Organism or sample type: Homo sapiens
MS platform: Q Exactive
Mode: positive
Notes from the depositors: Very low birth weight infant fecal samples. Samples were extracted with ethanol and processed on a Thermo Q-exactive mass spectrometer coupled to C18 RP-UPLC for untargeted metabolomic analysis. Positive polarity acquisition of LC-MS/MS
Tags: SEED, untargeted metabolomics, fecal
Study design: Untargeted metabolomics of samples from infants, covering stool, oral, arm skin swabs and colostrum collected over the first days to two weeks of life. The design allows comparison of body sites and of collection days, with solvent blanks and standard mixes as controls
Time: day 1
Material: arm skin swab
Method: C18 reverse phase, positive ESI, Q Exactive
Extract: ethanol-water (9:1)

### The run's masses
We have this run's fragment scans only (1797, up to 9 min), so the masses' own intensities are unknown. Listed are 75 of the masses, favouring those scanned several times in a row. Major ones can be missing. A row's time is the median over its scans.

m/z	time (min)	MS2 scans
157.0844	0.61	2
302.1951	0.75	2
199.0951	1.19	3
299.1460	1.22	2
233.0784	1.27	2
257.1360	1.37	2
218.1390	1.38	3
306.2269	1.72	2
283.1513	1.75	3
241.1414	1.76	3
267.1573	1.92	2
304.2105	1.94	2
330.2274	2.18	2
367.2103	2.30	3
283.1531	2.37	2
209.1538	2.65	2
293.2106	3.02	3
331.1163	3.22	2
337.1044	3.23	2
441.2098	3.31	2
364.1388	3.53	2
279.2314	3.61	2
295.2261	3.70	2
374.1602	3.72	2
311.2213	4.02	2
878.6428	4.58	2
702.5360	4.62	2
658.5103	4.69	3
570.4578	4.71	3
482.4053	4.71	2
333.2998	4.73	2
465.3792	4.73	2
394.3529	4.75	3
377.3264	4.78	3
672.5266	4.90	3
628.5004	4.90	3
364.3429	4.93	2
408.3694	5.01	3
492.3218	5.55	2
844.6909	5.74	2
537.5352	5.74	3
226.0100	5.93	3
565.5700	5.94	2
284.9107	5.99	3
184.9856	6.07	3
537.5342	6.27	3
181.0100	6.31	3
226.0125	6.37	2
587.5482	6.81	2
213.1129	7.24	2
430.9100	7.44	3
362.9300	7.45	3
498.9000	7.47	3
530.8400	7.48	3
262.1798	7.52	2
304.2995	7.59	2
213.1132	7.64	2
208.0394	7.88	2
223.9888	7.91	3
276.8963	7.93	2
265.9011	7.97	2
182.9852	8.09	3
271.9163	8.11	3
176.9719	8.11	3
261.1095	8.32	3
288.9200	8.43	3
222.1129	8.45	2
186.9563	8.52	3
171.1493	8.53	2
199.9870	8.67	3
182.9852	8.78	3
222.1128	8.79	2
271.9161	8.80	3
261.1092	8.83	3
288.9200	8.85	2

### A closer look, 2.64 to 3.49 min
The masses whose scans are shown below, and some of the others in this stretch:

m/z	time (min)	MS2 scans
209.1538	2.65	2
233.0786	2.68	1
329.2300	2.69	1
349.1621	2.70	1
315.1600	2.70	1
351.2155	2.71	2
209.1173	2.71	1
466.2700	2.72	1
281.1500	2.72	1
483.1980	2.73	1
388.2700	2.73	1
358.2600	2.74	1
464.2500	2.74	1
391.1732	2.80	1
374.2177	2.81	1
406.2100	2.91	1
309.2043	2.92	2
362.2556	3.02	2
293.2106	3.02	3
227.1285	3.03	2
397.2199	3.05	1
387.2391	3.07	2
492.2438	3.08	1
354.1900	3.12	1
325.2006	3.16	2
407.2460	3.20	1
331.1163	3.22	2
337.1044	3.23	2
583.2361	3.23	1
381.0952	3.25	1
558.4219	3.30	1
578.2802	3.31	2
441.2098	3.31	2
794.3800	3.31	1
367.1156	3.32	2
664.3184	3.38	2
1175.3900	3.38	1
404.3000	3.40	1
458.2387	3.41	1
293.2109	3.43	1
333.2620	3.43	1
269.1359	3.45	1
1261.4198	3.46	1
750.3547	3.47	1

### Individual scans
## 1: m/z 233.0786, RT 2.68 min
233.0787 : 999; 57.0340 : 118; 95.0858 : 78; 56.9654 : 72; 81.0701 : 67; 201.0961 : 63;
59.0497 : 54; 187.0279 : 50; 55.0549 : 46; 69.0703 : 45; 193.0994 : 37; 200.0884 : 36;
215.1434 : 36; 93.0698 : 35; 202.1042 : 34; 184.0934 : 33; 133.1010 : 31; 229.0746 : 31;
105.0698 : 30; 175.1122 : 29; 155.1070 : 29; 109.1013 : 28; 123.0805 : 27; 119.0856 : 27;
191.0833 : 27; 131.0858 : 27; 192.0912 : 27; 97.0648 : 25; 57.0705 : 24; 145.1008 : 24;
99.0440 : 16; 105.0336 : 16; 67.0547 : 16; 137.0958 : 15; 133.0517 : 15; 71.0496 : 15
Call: Likely formula C11H14O4 ([M+Na]+, ion C11H14NaO4+). Confidence 0.73.
Peaks: 55.0549 C4H7+; 57.0340 C3H5O+; 57.0705 C4H9+; 59.0497 C3H7O+; 67.0547 C5H7+; 69.0703 C5H9+; 71.0496 C4H7O+; 81.0701 C6H9+; 93.0698 C7H9+; 95.0858 C7H11+; 97.0648 C6H9O+; 99.0440 C5H7O2+; 105.0336 C7H5O+; 105.0698 C8H9+; 109.1013 C8H13+; 119.0856 C9H11+; 123.0805 C8H11O+; 131.0858 C10H11+; 137.0958 C9H13O+; 233.0787 precursor
Structure candidates for C11H14O4 [M+Na]+, most likely first: 0.08 COc1ccc(CCC(=O)O)cc1OC; 0.03 CC12C(=O)OC(=O)C1(C)C1CCCC2O1; 0.89 none of these

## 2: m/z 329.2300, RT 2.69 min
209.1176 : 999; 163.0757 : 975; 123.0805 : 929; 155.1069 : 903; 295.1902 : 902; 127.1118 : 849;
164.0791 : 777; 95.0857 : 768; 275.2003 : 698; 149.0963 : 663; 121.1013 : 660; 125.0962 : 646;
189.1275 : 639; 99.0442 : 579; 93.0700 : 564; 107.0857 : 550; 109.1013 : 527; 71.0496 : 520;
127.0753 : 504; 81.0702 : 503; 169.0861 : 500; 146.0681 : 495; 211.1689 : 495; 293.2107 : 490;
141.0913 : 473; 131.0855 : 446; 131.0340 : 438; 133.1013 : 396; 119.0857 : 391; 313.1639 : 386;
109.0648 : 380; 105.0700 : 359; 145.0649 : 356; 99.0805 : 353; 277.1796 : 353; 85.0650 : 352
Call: Likely formula C18H32O5 ([M+H]+, ion C18H33O5+). A better scan would help confirm this. Confidence 0.73.
Peaks: 71.0496 C4H7O+; 81.0702 C6H9+; 85.0650 C5H9O+; 93.0700 C7H9+; 95.0857 C7H11+; 99.0442 C5H7O2+; 99.0805 C6H11O+; 105.0700 C8H9+; 107.0857 C8H11+; 109.0648 C7H9O+; 109.1013 C8H13+; 119.0857 C9H11+; 121.1013 C9H13+; 123.0805 C8H11O+; 125.0962 C8H13O+; 127.0753 C7H11O2+; 127.1118 C8H15O+; 131.0340 C5H7O4+; 131.0855 C10H11+; 133.1013 C10H13+; 141.0913 C8H13O2+; 145.0649 C10H9O+; 149.0963 C10H13O+; 155.1069 C9H15O2+; 163.0757 C10H11O2+; 169.0861 C9H13O3+; 211.1689 C13H23O2+; 275.2003 C18H27O2+; 277.1796 C17H25O3+; 293.2107 C18H29O3+; 295.1902 C17H27O4+

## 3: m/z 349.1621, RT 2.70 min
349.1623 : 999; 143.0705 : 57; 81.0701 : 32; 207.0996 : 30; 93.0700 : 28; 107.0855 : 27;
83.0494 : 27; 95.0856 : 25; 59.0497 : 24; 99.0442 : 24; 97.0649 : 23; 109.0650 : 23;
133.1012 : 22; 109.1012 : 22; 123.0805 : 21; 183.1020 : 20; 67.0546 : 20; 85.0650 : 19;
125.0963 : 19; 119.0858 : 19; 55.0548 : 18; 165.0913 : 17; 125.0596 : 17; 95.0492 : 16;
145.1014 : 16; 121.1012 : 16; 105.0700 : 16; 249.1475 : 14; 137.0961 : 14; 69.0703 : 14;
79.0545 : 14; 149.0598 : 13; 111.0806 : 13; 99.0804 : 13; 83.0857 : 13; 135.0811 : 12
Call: Likely formula C17H26O6 ([M+Na]+, ion C17H26NaO6+). Confidence 0.74.
Peaks: 55.0548 C4H7+; 59.0497 C3H7O+; 67.0546 C5H7+; 69.0703 C5H9+; 79.0545 C6H7+; 81.0701 C6H9+; 83.0494 C5H7O+; 83.0857 C6H11+; 85.0650 C5H9O+; 93.0700 C7H9+; 95.0492 C6H7O+; 95.0856 C7H11+; 97.0649 C6H9O+; 99.0442 C5H7O2+; 99.0804 C6H11O+; 105.0700 C8H9+; 107.0855 C8H11+; 109.0650 C7H9O+; 109.1012 C8H13+; 111.0806 C7H11O+; 119.0858 C9H11+; 121.1012 C9H13+; 123.0805 C8H11O+; 125.0596 C7H9O2+; 125.0963 C8H13O+; 133.1012 C10H13+; 135.0811 C9H11O+; 137.0961 C9H13O+; 143.0705 C7H11O3+; 145.1014 C11H13+; 149.0598 C9H9O2+; 165.0913 C10H13O2+; 183.1020 C10H15O3+; 207.0996 C10H16NaO3+; 349.1623 precursor

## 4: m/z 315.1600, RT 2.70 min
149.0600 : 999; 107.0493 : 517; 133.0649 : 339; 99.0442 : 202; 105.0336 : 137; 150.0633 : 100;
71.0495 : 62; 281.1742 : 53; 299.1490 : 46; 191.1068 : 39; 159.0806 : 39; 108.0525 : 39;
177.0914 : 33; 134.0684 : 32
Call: [M+H]+ of C19H22O4; probably Platyphyllonol, O=C(CCc1ccc(O)cc1)CC(O)CCc1ccc(O)cc1 or a near isomer. Confidence 0.79.
Peaks: 71.0495 C4H7O+; 99.0442 C5H7O2+; 105.0336 C7H5O+; 107.0493 C7H7O+; 133.0649 C9H9O+; 149.0600 C9H9O2+
Structure candidates for C19H22O4 [M+H]+, most likely first: 0.38 Platyphyllonol, O=C(CCc1ccc(O)cc1)CC(O)CCc1ccc(O)cc1; 0.62 none of these

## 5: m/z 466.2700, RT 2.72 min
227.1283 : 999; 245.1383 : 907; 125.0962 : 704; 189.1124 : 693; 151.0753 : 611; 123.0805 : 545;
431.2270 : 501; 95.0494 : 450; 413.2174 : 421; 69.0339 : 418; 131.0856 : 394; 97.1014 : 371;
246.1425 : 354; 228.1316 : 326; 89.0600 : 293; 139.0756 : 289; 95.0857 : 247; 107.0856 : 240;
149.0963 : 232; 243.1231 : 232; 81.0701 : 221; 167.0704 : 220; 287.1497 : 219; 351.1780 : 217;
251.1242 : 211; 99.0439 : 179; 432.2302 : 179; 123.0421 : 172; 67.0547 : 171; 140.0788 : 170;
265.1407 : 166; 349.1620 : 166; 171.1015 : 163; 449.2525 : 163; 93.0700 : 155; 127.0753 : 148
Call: Fragments with one fitting formula: 131.0856 C10H11+, 107.0856 C8H11+, 97.1014 C7H13+, 95.0857 C7H11+, 95.0494 C6H7O+, 93.0700 C7H9+, 89.0600 C4H9O2+, 81.0701 C6H9+, 69.0339 C4H5O+, 67.0547 C5H7+. Often a marker: 89.0600 (polyethylene glycol unit); isomers are possible.

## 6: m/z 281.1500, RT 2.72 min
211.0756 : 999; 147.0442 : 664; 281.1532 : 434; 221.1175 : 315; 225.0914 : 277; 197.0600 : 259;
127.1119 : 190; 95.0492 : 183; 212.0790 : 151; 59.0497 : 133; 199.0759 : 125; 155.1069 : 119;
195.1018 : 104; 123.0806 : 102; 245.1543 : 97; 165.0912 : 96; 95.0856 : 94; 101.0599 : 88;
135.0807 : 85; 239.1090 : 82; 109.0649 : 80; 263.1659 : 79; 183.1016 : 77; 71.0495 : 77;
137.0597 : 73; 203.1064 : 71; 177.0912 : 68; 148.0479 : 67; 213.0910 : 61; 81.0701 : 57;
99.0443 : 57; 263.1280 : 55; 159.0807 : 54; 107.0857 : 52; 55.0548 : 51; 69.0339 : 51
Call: Ranked ion formulas (unconfirmed): C14H21N2O4+, score 0.10. Fragments with one fitting formula: 155.1069 C9H15O2+, 135.0807 C9H11O+, 107.0857 C8H11+, 101.0599 C5H9O2+, 99.0443 C5H7O2+, 95.0856 C7H11+, 81.0701 C6H9+, 71.0495 C4H7O+, 69.0339 C4H5O+, 59.0497 C3H7O+, 55.0548 C4H7+.

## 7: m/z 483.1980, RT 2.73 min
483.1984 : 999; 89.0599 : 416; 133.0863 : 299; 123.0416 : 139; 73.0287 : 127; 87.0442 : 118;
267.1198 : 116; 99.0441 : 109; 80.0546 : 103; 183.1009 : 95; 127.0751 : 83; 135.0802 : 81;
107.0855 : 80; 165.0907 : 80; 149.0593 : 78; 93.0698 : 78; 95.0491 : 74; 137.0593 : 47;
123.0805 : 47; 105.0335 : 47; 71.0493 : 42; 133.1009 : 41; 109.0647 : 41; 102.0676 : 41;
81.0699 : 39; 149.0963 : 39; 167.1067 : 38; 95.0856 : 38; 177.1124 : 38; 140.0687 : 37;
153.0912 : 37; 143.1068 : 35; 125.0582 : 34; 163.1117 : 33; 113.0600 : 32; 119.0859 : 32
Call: Ranked ion formulas (unconfirmed): C25H32NaO8+, score 0.12. Fragments with one fitting formula: 133.1009 C10H13+, 133.0863 C6H13O3+, 119.0859 C9H11+, 113.0600 C6H9O2+, 107.0855 C8H11+, 95.0856 C7H11+, 93.0698 C7H9+, 89.0599 C4H9O2+, 87.0442 C4H7O2+, 81.0699 C6H9+, 73.0287 C3H5O2+, 71.0493 C4H7O+. Often a marker: 133.0863 (polyethylene glycol unit), 89.0599 (polyethylene glycol unit); isomers are possible.

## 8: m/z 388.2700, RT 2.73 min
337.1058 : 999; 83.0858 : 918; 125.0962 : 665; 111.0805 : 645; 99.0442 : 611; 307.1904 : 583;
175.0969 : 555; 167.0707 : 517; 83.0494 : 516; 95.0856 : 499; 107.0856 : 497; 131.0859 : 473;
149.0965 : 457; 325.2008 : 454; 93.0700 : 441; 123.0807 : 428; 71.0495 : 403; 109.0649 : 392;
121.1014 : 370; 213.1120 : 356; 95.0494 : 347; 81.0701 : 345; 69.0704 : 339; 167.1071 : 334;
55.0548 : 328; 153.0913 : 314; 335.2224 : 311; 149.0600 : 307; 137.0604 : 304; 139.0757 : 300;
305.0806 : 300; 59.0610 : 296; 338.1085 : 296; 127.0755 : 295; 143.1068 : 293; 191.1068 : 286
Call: Tentative composition C20H38NO6+. Another ion of the same compound would help confirm this. Confidence 0.77.
Peaks: 55.0548 C4H7+; 69.0704 C5H9+; 71.0495 C4H7O+; 81.0701 C6H9+; 83.0494 C5H7O+; 83.0858 C6H11+; 93.0700 C7H9+; 95.0494 C6H7O+; 95.0856 C7H11+; 99.0442 C5H7O2+; 107.0856 C8H11+; 109.0649 C7H9O+; 111.0805 C7H11O+; 121.1014 C9H13+; 123.0807 C8H11O+; 125.0962 C8H13O+; 127.0755 C7H11O2+; 131.0859 C10H11+; 137.0604 C8H9O2+; 139.0757 C8H11O2+; 143.1068 C8H15O2+; 149.0600 C9H9O2+; 149.0965 C10H13O+; 153.0913 C9H13O2+; 167.0707 C9H11O3+; 167.1071 C10H15O2+; 175.0969 C8H15O4+; 191.1068 C12H15O2+; 213.1120 C11H17O4+; 307.1904 C18H27O4+; 325.2008 C18H29O5+; 335.2224 C20H31O4+

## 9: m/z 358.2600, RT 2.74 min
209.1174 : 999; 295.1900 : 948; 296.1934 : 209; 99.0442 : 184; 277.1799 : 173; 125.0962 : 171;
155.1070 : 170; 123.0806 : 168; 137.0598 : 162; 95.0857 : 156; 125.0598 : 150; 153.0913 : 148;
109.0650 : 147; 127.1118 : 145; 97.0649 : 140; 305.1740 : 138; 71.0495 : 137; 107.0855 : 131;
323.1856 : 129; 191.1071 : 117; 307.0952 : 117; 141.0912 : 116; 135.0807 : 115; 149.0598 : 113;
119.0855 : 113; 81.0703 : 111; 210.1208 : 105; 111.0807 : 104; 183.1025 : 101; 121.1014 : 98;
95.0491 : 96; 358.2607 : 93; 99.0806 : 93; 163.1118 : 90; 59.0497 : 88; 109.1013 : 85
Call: Likely formula C19H32O5 ([M+NH4]+, ion C19H36NO5+). A better scan would help confirm this. Confidence 0.80.
Peaks: 59.0497 C3H7O+; 71.0495 C4H7O+; 81.0703 C6H9+; 95.0491 C6H7O+; 95.0857 C7H11+; 97.0649 C6H9O+; 99.0442 C5H7O2+; 99.0806 C6H11O+; 107.0855 C8H11+; 109.0650 C7H9O+; 109.1013 C8H13+; 111.0807 C7H11O+; 119.0855 C9H11+; 121.1014 C9H13+; 123.0806 C8H11O+; 125.0598 C7H9O2+; 125.0962 C8H13O+; 127.1118 C8H15O+; 135.0807 C9H11O+; 137.0598 C8H9O2+; 141.0912 C8H13O2+; 149.0598 C9H9O2+; 153.0913 C9H13O2+; 155.1070 C9H15O2+; 163.1118 C11H15O+; 183.1025 C10H15O3+; 191.1071 C12H15O2+; 277.1799 C17H25O3+; 295.1900 C17H27O4+; 358.2607 precursor

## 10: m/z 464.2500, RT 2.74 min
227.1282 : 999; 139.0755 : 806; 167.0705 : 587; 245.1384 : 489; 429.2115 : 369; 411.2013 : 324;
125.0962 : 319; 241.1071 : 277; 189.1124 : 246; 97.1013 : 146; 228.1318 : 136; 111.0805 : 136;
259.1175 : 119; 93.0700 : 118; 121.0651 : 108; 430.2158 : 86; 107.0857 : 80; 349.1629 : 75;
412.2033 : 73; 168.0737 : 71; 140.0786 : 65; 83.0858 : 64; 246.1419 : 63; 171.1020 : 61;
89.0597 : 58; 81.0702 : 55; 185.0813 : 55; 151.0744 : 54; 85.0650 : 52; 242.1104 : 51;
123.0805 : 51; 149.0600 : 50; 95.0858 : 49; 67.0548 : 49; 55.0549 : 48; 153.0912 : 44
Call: Likely formula C21H34O10 ([M+NH4]+, ion C21H38NO10+). A better scan would help confirm this. Confidence 0.86.
Peaks: 55.0549 C4H7+; 67.0548 C5H7+; 81.0702 C6H9+; 83.0858 C6H11+; 85.0650 C5H9O+; 89.0597 C4H9O2+; 93.0700 C7H9+; 95.0858 C7H11+; 97.1013 C7H13+; 107.0857 C8H11+; 111.0805 C7H11O+; 121.0651 C8H9O+; 123.0805 C8H11O+; 125.0962 C8H13O+; 139.0755 C8H11O2+; 149.0600 C9H9O2+; 153.0912 C9H13O2+; 167.0705 C9H11O3+; 171.1020 C9H15O3+; 185.0813 C9H13O4+; 189.1124 C9H17O4+; 227.1282 C12H19O4+; 241.1071 C12H17O5+; 245.1384 C12H21O5+; 259.1175 C12H19O6+; 349.1629 C19H25O6+; 411.2013 C21H31O8+; 429.2115 C21H33O9+

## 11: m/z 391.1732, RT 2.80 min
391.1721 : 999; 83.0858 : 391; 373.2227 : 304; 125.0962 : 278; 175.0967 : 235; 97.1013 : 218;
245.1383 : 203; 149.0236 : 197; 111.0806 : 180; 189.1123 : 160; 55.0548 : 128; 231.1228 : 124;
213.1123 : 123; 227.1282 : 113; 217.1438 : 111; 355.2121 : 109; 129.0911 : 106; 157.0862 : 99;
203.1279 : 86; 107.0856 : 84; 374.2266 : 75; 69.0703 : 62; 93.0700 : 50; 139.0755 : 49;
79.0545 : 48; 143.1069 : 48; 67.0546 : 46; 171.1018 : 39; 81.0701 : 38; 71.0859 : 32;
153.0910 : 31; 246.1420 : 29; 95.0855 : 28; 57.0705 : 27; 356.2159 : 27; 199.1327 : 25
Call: Tentative composition C19H28NaO7+. The call may need more than this one scan. Confidence 0.64.
Peaks: 55.0548 C4H7+; 57.0705 C4H9+; 67.0546 C5H7+; 69.0703 C5H9+; 71.0859 C5H11+; 79.0545 C6H7+; 81.0701 C6H9+; 83.0858 C6H11+; 93.0700 C7H9+; 95.0855 C7H11+; 97.1013 C7H13+; 107.0856 C8H11+; 111.0806 C7H11O+; 125.0962 C8H13O+; 129.0911 C7H13O2+; 139.0755 C8H11O2+; 143.1069 C8H15O2+; 149.0236 C8H5O3+; 153.0910 C9H13O2+; 157.0862 C8H13O3+; 171.1018 C9H15O3+; 175.0967 C8H15O4+; 189.1123 C9H17O4+; 199.1327 C11H19O3+; 203.1279 C10H19O4+; 213.1123 C11H17O4+; 217.1438 C11H21O4+; 227.1282 C12H19O4+; 231.1228 C11H19O5+; 245.1383 C12H21O5+; 391.1721 precursor

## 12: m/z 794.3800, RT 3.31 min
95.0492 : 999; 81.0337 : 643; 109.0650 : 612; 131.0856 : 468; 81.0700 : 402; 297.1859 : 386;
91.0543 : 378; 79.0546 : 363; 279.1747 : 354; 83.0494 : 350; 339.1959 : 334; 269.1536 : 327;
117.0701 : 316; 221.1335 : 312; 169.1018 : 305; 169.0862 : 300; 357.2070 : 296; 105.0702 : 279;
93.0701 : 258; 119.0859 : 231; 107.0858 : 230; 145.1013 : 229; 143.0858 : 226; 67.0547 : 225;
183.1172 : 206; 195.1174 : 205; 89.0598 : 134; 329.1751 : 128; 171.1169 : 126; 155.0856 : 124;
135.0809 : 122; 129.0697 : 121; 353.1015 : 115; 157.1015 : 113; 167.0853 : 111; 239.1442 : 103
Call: Fragments with one fitting formula: 171.1169 C13H15+, 169.1018 C13H13+, 157.1015 C12H13+, 155.0856 C12H11+, 145.1013 C11H13+, 143.0858 C11H11+, 135.0809 C9H11O+, 131.0856 C10H11+, 129.0697 C10H9+, 119.0859 C9H11+, 117.0701 C9H9+, 107.0858 C8H11+, 105.0702 C8H9+, 93.0701 C7H9+, 91.0543 C7H7+, 89.0598 C4H9O2+, 83.0494 C5H7O+, 81.0700 C6H9+, 81.0337 C5H5O+, 79.0546 C6H7+, 67.0547 C5H7+. Often a marker: 91.0543 (benzyl or tropylium); isomers are possible.

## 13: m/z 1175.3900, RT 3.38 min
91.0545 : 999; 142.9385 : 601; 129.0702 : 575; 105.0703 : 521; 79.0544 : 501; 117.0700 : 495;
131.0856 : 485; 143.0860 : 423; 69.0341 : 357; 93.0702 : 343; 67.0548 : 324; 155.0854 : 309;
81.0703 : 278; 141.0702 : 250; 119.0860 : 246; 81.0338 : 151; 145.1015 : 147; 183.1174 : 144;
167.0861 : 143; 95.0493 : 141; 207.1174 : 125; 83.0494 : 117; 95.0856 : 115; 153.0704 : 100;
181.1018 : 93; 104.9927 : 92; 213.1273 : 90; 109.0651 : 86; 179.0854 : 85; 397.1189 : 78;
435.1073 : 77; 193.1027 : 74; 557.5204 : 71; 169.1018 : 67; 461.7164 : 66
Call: Fragments with one fitting formula: 169.1018 C13H13+, 155.0854 C12H11+, 145.1015 C11H13+, 143.0860 C11H11+, 141.0702 C11H9+, 131.0856 C10H11+, 129.0702 C10H9+, 119.0860 C9H11+, 117.0700 C9H9+, 109.0651 C7H9O+, 105.0703 C8H9+, 95.0856 C7H11+, 93.0702 C7H9+, 91.0545 C7H7+, 83.0494 C5H7O+, 81.0703 C6H9+, 81.0338 C5H5O+, 79.0544 C6H7+, 69.0341 C4H5O+, 67.0548 C5H7+. Often a marker: 91.0545 (benzyl or tropylium); isomers are possible.

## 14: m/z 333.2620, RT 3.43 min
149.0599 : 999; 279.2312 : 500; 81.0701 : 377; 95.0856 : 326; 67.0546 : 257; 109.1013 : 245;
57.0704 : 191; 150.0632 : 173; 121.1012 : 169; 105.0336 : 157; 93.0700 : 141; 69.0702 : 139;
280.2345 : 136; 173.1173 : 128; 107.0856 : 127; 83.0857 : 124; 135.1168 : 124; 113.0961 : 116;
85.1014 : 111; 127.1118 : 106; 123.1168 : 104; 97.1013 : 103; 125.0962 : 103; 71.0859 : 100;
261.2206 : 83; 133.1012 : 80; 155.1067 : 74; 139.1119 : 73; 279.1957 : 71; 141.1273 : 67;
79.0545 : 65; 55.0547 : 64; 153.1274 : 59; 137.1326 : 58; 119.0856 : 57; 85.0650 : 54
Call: Composition C18H37O5+; not identified further. Confidence 1.00. Likely class: Fatty Acyls.
Peaks: 55.0547 C4H7+; 57.0704 C4H9+; 67.0546 C5H7+; 69.0702 C5H9+; 71.0859 C5H11+; 79.0545 C6H7+; 81.0701 C6H9+; 83.0857 C6H11+; 85.0650 C5H9O+; 85.1014 C6H13+; 93.0700 C7H9+; 95.0856 C7H11+; 97.1013 C7H13+; 105.0336 C7H5O+; 107.0856 C8H11+; 109.1013 C8H13+; 113.0961 C7H13O+; 119.0856 C9H11+; 121.1012 C9H13+; 123.1168 C9H15+; 125.0962 C8H13O+; 127.1118 C8H15O+; 133.1012 C10H13+; 135.1168 C10H15+; 137.1326 C10H17+; 139.1119 C9H15O+; 141.1273 C9H17O+; 153.1274 C10H17O+; 155.1067 C9H15O2+; 173.1173 C9H17O3+; 261.2206 C18H29O+; 279.2312 C18H31O2+

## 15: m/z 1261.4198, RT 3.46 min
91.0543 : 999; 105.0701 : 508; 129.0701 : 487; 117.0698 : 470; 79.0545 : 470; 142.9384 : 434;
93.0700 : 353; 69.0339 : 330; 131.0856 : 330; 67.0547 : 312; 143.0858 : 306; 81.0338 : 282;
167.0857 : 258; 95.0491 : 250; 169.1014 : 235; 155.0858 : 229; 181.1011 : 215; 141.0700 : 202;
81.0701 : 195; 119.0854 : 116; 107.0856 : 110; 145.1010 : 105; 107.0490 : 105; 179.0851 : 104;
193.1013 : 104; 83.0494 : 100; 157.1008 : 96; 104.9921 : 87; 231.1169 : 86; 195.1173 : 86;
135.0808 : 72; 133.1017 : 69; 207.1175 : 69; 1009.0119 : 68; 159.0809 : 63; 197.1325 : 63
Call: Fragments with one fitting formula: 169.1014 C13H13+, 157.1008 C12H13+, 155.0858 C12H11+, 145.1010 C11H13+, 143.0858 C11H11+, 141.0700 C11H9+, 135.0808 C9H11O+, 133.1017 C10H13+, 131.0856 C10H11+, 129.0701 C10H9+, 119.0854 C9H11+, 117.0698 C9H9+, 107.0856 C8H11+, 105.0701 C8H9+, 93.0700 C7H9+, 91.0543 C7H7+, 83.0494 C5H7O+, 81.0701 C6H9+, 81.0338 C5H5O+, 79.0545 C6H7+, 69.0339 C4H5O+, 67.0547 C5H7+. Often a marker: 91.0543 (benzyl or tropylium); isomers are possible.

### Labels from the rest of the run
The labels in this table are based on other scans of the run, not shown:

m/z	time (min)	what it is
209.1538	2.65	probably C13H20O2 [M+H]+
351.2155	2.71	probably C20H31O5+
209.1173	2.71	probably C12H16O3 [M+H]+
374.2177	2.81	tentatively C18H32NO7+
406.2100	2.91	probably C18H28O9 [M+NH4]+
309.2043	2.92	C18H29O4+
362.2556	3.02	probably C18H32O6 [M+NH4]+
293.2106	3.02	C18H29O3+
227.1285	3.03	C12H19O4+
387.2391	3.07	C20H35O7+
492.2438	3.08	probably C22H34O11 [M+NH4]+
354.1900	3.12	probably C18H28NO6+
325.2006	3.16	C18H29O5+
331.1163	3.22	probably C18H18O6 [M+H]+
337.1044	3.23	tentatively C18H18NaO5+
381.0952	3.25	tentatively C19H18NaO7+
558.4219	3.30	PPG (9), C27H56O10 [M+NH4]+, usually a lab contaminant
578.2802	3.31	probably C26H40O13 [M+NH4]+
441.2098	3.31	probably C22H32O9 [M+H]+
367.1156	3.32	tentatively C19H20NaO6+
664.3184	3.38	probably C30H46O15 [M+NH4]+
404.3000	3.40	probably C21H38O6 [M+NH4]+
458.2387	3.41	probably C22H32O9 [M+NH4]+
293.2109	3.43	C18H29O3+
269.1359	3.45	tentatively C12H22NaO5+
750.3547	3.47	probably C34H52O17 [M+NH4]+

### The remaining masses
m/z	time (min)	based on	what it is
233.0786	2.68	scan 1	probably C11H14O4 [M+Na]+
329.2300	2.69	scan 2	probably C18H32O5 [M+H]+
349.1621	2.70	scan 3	probably C17H26O6 [M+Na]+
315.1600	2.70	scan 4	likely Platyphyllonol or an isomer, C19H22O4 [M+H]+
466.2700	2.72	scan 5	unassigned
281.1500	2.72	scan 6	unassigned
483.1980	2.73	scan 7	unassigned
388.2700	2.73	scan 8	tentatively C20H38NO6+
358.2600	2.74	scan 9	probably C19H32O5 [M+NH4]+
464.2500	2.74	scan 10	probably C21H34O10 [M+NH4]+
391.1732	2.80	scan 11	tentatively C19H28NaO7+
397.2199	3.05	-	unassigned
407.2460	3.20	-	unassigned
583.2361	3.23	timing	probably [M+Na]+ of the molecule that gives 578.2802 (C26H40O13)
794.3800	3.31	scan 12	unassigned
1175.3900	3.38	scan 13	unassigned
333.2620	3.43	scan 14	C18H37O5+
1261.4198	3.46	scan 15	unassigned

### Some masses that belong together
- At 3.31 min, 2 masses probably come from one molecule, C26H40O13: 578.2802 [M+NH4]+ and 583.2361 [M+Na]+.